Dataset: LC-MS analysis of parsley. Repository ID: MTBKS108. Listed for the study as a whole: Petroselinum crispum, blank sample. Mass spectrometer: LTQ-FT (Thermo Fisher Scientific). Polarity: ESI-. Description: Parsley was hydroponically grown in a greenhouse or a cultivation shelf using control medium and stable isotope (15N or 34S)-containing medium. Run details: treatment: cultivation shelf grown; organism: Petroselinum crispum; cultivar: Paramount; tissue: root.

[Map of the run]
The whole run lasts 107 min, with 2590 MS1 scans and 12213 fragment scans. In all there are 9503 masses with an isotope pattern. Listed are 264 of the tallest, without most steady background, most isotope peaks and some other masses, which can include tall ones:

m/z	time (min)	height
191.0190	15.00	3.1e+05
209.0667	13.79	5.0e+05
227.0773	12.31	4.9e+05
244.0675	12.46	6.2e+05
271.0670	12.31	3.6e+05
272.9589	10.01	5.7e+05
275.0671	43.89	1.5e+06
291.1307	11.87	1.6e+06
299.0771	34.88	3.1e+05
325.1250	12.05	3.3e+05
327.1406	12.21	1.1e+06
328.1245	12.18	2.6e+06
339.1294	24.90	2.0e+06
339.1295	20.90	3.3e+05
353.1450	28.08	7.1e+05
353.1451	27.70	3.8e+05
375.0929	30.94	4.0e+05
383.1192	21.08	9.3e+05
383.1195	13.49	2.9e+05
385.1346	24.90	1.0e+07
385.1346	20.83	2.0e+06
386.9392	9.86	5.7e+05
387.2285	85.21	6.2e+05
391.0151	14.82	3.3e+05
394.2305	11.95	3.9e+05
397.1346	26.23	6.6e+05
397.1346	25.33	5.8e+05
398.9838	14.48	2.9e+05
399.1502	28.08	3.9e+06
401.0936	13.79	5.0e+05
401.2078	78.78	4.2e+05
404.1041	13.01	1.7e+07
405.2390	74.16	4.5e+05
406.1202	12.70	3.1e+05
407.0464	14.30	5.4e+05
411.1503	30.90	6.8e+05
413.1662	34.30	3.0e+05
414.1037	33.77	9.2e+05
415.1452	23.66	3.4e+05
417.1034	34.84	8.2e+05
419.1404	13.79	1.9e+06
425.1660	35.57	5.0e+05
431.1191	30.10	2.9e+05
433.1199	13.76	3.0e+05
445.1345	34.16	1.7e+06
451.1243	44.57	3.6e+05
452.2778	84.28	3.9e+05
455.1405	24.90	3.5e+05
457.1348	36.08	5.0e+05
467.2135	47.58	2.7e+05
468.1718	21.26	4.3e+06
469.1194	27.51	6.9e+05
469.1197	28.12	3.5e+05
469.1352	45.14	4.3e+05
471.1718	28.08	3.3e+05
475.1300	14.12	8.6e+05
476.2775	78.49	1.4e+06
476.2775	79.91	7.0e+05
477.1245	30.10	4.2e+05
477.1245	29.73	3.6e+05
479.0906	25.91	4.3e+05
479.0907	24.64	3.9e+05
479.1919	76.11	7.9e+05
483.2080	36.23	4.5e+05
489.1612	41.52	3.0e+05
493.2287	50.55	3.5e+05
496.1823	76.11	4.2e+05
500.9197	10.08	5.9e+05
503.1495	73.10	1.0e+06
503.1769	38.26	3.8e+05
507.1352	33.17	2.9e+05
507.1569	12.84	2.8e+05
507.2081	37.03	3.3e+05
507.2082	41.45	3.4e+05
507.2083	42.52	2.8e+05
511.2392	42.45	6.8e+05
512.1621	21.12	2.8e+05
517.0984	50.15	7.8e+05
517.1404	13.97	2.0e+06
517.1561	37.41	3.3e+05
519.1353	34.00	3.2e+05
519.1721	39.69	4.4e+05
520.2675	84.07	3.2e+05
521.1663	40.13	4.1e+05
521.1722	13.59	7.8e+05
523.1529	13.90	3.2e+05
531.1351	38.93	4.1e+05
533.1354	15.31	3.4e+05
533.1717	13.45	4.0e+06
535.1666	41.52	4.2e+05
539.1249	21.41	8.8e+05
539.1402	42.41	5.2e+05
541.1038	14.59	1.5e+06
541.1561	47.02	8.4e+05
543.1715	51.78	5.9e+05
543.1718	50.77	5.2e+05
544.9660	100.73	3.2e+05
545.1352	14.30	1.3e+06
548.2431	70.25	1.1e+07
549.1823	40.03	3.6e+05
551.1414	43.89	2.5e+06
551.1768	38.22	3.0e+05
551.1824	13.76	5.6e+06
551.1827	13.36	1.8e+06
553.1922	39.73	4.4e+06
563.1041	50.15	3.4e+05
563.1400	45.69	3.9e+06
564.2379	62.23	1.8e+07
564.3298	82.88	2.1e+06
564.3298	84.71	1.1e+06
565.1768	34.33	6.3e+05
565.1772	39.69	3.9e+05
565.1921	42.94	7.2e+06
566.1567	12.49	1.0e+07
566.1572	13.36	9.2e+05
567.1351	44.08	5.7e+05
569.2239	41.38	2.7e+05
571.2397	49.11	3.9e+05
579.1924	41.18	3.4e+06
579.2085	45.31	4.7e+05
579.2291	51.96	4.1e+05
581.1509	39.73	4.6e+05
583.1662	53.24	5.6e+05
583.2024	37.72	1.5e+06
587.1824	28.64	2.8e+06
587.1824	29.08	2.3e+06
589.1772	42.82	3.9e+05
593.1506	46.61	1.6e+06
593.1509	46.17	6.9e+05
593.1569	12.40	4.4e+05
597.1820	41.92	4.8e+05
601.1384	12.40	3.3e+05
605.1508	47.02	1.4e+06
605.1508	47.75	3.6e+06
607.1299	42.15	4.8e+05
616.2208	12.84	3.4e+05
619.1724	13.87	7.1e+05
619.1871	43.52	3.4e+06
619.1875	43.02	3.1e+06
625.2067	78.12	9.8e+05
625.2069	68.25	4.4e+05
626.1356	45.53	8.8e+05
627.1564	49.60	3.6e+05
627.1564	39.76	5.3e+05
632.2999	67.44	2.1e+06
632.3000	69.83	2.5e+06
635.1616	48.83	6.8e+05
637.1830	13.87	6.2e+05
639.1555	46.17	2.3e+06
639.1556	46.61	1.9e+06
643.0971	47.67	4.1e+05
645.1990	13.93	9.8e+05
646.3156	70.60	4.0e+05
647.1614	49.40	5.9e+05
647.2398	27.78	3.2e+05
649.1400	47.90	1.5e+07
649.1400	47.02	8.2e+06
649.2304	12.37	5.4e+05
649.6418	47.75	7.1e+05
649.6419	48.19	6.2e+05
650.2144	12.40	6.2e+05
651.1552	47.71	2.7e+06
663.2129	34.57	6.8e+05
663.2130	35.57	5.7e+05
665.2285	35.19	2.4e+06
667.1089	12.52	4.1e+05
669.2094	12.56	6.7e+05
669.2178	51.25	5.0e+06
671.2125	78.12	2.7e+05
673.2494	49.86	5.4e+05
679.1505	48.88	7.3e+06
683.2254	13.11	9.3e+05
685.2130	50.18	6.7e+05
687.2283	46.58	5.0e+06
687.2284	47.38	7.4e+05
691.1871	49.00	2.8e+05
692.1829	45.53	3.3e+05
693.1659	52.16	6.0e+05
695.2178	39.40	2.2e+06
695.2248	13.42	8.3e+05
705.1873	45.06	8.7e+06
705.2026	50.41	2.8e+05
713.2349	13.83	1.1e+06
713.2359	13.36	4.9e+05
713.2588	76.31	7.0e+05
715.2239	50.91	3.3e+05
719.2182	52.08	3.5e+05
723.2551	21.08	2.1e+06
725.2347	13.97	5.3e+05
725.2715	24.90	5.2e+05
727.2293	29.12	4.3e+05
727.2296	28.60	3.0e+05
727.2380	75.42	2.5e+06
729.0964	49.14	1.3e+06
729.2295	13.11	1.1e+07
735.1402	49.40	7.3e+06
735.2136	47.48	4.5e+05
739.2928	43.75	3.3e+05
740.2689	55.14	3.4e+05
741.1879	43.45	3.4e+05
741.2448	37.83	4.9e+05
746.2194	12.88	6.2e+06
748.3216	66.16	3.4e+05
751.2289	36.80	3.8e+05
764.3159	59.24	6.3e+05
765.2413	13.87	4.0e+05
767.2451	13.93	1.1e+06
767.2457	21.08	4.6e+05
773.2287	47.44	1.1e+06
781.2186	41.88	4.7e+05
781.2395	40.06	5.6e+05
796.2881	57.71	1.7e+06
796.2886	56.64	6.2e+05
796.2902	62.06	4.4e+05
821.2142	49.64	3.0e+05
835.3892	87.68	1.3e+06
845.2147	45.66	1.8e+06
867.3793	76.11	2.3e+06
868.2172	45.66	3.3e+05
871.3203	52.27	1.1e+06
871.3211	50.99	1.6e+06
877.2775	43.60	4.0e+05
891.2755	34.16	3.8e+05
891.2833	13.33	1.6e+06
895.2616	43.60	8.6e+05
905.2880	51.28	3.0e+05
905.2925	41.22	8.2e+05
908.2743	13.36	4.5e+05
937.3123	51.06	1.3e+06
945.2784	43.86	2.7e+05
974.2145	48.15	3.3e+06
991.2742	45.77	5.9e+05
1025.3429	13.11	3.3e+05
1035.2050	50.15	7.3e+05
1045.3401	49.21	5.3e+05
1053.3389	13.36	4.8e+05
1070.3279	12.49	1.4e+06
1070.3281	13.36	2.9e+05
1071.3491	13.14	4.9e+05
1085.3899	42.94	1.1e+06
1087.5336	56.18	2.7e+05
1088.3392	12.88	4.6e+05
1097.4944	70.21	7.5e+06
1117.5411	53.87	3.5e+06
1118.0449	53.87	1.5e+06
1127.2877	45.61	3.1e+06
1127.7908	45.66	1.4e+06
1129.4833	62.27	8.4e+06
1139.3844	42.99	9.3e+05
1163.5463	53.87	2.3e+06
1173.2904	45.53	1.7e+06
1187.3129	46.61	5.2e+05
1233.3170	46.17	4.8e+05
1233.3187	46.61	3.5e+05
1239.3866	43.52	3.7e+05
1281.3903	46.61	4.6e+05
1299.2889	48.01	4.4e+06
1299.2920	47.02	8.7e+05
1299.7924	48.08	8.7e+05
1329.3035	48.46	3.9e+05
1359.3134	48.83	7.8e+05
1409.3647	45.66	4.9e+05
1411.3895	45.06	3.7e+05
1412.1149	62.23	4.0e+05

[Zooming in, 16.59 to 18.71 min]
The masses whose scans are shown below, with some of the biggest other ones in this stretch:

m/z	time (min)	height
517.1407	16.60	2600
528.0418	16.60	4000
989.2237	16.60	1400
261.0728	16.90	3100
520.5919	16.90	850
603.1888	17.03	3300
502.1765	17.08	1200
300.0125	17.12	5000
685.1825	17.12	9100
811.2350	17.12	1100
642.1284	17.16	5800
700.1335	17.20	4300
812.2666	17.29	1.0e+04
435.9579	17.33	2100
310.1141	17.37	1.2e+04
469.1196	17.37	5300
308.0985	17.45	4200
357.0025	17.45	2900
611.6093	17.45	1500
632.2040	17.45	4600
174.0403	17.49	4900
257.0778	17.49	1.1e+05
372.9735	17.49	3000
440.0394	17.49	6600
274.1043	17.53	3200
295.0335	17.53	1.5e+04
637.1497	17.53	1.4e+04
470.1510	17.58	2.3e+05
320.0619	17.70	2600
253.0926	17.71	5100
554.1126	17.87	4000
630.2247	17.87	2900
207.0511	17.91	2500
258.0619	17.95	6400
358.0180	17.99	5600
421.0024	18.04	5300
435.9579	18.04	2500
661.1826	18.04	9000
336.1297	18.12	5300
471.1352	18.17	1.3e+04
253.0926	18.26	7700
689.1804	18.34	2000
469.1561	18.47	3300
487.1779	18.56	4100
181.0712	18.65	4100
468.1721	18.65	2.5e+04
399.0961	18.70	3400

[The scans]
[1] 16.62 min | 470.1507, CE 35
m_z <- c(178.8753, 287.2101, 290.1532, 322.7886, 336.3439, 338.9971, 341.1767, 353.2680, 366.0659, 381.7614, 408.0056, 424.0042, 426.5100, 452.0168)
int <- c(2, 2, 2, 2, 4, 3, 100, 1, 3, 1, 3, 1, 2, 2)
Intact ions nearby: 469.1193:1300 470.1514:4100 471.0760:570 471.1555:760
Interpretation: Ranked ion formulas (unconfirmed): C21H30NO7P2- 0.70. The first would be C21H31NO7P2 as [M-H]-. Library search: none.

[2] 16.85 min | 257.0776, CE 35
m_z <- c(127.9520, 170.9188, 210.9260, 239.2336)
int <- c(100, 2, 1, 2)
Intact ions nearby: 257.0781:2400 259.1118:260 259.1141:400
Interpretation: Tentative composition C10H13N2O6-. This scan alone may not settle the call. Much of the strong signal is not assigned to this ion.

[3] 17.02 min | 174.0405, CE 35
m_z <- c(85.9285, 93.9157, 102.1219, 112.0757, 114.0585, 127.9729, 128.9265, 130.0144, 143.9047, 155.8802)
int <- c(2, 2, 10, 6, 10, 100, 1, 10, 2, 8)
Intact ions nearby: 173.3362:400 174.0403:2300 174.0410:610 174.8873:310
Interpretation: Tentative composition C6H8NO5-. Much of the strong signal is not assigned to this ion.

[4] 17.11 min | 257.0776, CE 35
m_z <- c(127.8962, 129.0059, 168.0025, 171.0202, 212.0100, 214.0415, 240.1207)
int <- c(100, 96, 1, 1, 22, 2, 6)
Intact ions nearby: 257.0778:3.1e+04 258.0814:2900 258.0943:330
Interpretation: Tentative composition C10H13N2O6-. This scan alone may not settle the call. Much of the strong signal is not assigned to this ion.

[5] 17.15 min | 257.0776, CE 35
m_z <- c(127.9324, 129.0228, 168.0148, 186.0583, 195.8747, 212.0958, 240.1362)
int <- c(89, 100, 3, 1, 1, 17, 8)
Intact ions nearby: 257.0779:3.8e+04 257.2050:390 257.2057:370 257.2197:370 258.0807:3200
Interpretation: Tentative composition C10H13N2O6-. This scan alone may not settle the call. Much of the strong signal is not assigned to this ion.

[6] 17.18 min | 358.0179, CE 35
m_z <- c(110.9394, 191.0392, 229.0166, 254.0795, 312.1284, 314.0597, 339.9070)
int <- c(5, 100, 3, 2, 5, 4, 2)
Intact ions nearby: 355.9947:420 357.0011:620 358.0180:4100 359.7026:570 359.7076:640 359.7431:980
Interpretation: Ranked ion formulas (unconfirmed): C14H14Cl2N3O2S- 0.11. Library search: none.

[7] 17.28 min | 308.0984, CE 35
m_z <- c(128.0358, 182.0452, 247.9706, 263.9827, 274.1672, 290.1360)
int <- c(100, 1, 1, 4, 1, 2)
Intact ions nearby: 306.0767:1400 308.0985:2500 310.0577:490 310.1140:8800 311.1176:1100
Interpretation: Tentative composition C11H18NO9-. Confidence 0.69.
Assigned peaks: 128.0358 C5H6NO3-
Chance of each structure for C11H19NO9 [M-H]-: NC(CCC(=O)OC1OC(CO)C(O)C(O)C1O)C(=O)O, p=0.31; O=C(O)CCC(NC1OC(CO)C(O)C(O)C1O)C(=O)O, p=0.03; something else, p=0.66

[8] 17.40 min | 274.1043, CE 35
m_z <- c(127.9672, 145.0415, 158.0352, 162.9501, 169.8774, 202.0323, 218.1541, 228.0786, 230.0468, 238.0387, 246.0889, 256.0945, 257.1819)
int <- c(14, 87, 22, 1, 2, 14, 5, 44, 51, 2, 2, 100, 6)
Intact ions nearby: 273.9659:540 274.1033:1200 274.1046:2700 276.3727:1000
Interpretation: Tentative composition C10H16N3O6-. Confidence 0.71. Likely class: Carboxylic acids and derivatives.
Assigned peaks: 256.0945 C10H14N3O5- (H2O lost); 145.0415 C8H5N2O-
Chance of each structure for C10H17N3O6 [M-H]-: gamma-Glutamylglutamine, NC(=O)CCC(NC(=O)CCC(N)C(=O)O)C(=O)O, p=0.44; Glu-Ala-Gly, CC(NC(=O)C(N)CCC(=O)O)C(=O)NCC(=O)O, p=0.05; Norophthalmic acid, CC(NC(=O)CCC(N)C(=O)O)C(=O)NCC(=O)O, p=0.03; something else, p=0.48

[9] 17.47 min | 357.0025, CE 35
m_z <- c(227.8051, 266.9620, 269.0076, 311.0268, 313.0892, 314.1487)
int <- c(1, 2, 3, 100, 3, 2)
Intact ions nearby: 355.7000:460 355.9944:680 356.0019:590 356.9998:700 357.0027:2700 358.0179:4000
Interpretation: Ranked ion formulas (unconfirmed): C18H11Cl2N2S- 0.16. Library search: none.

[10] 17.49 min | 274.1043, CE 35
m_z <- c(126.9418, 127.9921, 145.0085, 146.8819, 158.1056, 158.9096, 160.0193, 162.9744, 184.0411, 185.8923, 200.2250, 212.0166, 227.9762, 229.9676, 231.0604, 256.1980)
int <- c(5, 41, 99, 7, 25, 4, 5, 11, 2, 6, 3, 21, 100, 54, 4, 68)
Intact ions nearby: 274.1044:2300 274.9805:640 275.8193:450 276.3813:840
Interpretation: Tentative composition C10H16N3O6-. This scan alone may not settle the call. Much of the strong signal is not assigned to this ion.

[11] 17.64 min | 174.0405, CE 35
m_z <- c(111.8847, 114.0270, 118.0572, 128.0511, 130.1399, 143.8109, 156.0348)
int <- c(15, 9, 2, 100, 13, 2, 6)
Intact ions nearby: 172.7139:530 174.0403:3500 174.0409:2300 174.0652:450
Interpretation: Tentative composition C6H8NO5-. Much of the strong signal is not assigned to this ion.

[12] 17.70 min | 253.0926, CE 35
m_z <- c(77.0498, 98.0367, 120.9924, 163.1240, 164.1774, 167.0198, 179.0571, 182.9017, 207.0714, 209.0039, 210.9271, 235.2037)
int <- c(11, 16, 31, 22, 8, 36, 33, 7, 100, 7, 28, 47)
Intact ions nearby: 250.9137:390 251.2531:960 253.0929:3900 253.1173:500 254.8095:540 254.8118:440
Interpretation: Tentative composition C9H17O8-. This scan alone may not settle the call. Much of the strong signal is not assigned to this ion.

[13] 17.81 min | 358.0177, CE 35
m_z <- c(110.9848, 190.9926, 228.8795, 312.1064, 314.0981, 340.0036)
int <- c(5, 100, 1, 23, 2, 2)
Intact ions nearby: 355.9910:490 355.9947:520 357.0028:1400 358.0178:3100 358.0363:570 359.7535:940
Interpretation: Ranked ion formulas (unconfirmed): C9H13NO12P- 0.23. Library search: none.

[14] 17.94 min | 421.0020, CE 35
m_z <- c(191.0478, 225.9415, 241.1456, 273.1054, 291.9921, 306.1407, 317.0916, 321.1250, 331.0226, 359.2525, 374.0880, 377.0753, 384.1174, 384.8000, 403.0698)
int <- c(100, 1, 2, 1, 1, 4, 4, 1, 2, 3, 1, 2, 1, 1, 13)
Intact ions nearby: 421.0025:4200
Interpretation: Ranked ion formulas (unconfirmed): C10H14O16P- 0.13. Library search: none.

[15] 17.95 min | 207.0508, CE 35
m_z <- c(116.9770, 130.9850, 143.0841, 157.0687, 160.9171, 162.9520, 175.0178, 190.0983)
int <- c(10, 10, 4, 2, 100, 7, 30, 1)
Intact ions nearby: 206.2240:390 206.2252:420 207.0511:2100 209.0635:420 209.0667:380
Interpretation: Tentative composition C7H11O7-. Much of the strong signal is not assigned to this ion.

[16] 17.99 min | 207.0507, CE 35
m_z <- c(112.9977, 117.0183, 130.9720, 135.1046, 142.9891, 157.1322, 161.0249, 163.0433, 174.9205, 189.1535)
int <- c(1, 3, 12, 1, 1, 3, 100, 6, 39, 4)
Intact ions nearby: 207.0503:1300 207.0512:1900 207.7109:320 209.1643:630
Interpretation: Tentative composition C7H11O7-. Another ion of the same compound would help confirm this. Much of the strong signal is not assigned to this ion.

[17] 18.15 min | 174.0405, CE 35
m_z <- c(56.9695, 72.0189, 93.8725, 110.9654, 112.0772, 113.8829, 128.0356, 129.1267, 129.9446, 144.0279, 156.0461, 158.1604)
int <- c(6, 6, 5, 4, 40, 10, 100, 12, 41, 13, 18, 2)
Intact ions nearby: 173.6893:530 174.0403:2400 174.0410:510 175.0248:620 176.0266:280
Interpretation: Composition C6H8NO5-; not identified further.

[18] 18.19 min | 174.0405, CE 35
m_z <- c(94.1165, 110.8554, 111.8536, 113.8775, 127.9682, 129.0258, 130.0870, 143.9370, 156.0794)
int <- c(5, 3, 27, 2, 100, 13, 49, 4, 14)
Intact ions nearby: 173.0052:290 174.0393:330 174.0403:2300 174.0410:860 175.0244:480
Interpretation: Tentative composition C6H8NO5-. Much of the strong signal is not assigned to this ion.

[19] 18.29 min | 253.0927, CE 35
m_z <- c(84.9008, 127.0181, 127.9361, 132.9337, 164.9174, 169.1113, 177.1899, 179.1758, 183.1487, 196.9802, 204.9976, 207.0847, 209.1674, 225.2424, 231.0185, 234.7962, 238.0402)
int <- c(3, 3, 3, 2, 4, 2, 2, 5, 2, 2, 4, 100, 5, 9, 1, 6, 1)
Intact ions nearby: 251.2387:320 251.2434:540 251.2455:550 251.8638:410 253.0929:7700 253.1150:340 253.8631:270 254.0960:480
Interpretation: Tentative composition C9H17O8-.

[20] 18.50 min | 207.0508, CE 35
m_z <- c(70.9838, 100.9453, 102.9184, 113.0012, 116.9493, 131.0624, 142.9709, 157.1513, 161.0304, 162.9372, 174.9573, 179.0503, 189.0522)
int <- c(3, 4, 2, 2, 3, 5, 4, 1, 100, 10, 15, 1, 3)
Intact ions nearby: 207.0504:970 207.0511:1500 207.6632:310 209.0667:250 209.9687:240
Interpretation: Composition C7H11O7-; not identified further. This scan alone may not settle the call. Much of the strong signal is not assigned to this ion.

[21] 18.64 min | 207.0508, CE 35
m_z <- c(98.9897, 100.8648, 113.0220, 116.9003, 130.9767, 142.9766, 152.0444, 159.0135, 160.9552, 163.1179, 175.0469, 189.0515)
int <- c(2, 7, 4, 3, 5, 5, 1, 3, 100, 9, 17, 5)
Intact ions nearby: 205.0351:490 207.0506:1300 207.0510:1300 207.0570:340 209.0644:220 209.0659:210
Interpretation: Tentative composition C7H11O7-. This scan alone may not settle the call. Much of the strong signal is not assigned to this ion. The spectrum may be mixed.

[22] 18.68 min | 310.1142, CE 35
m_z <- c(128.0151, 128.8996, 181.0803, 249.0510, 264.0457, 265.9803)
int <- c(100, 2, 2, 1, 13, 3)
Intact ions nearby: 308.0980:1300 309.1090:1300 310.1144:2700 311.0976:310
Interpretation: Ranked ion formulas (unconfirmed): C15H21ClN3S- 0.11. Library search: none.

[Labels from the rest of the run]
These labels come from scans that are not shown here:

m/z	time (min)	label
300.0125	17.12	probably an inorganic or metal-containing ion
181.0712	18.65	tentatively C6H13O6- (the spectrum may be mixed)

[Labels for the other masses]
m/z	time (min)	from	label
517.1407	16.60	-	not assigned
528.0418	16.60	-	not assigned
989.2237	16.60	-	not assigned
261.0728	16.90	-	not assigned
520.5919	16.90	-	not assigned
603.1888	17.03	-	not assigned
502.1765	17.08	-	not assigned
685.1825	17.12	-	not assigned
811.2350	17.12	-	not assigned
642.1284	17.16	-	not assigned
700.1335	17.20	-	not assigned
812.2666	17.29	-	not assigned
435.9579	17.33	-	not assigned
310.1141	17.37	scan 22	not assigned
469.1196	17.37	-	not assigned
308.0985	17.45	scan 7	tentatively C11H18NO9-
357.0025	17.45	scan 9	not assigned
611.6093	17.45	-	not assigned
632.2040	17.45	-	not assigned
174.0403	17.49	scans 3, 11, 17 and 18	tentatively C6H8NO5- (the spectrum may be mixed)
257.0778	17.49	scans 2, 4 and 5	tentatively C10H13N2O6- (the spectrum may be mixed)
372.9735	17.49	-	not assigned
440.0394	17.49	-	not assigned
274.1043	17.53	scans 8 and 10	tentatively C10H16N3O6-
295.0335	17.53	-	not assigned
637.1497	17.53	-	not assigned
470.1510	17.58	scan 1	not assigned
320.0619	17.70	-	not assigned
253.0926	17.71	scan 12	tentatively C9H17O8- (the spectrum may be mixed)
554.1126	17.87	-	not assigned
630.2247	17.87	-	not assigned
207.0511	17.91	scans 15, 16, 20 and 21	tentatively C7H11O7- (the spectrum may be mixed)
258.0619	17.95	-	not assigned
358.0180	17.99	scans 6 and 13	not assigned
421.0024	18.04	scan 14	not assigned
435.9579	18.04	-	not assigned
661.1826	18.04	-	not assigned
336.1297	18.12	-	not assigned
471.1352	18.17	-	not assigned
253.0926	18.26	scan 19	tentatively C9H17O8-
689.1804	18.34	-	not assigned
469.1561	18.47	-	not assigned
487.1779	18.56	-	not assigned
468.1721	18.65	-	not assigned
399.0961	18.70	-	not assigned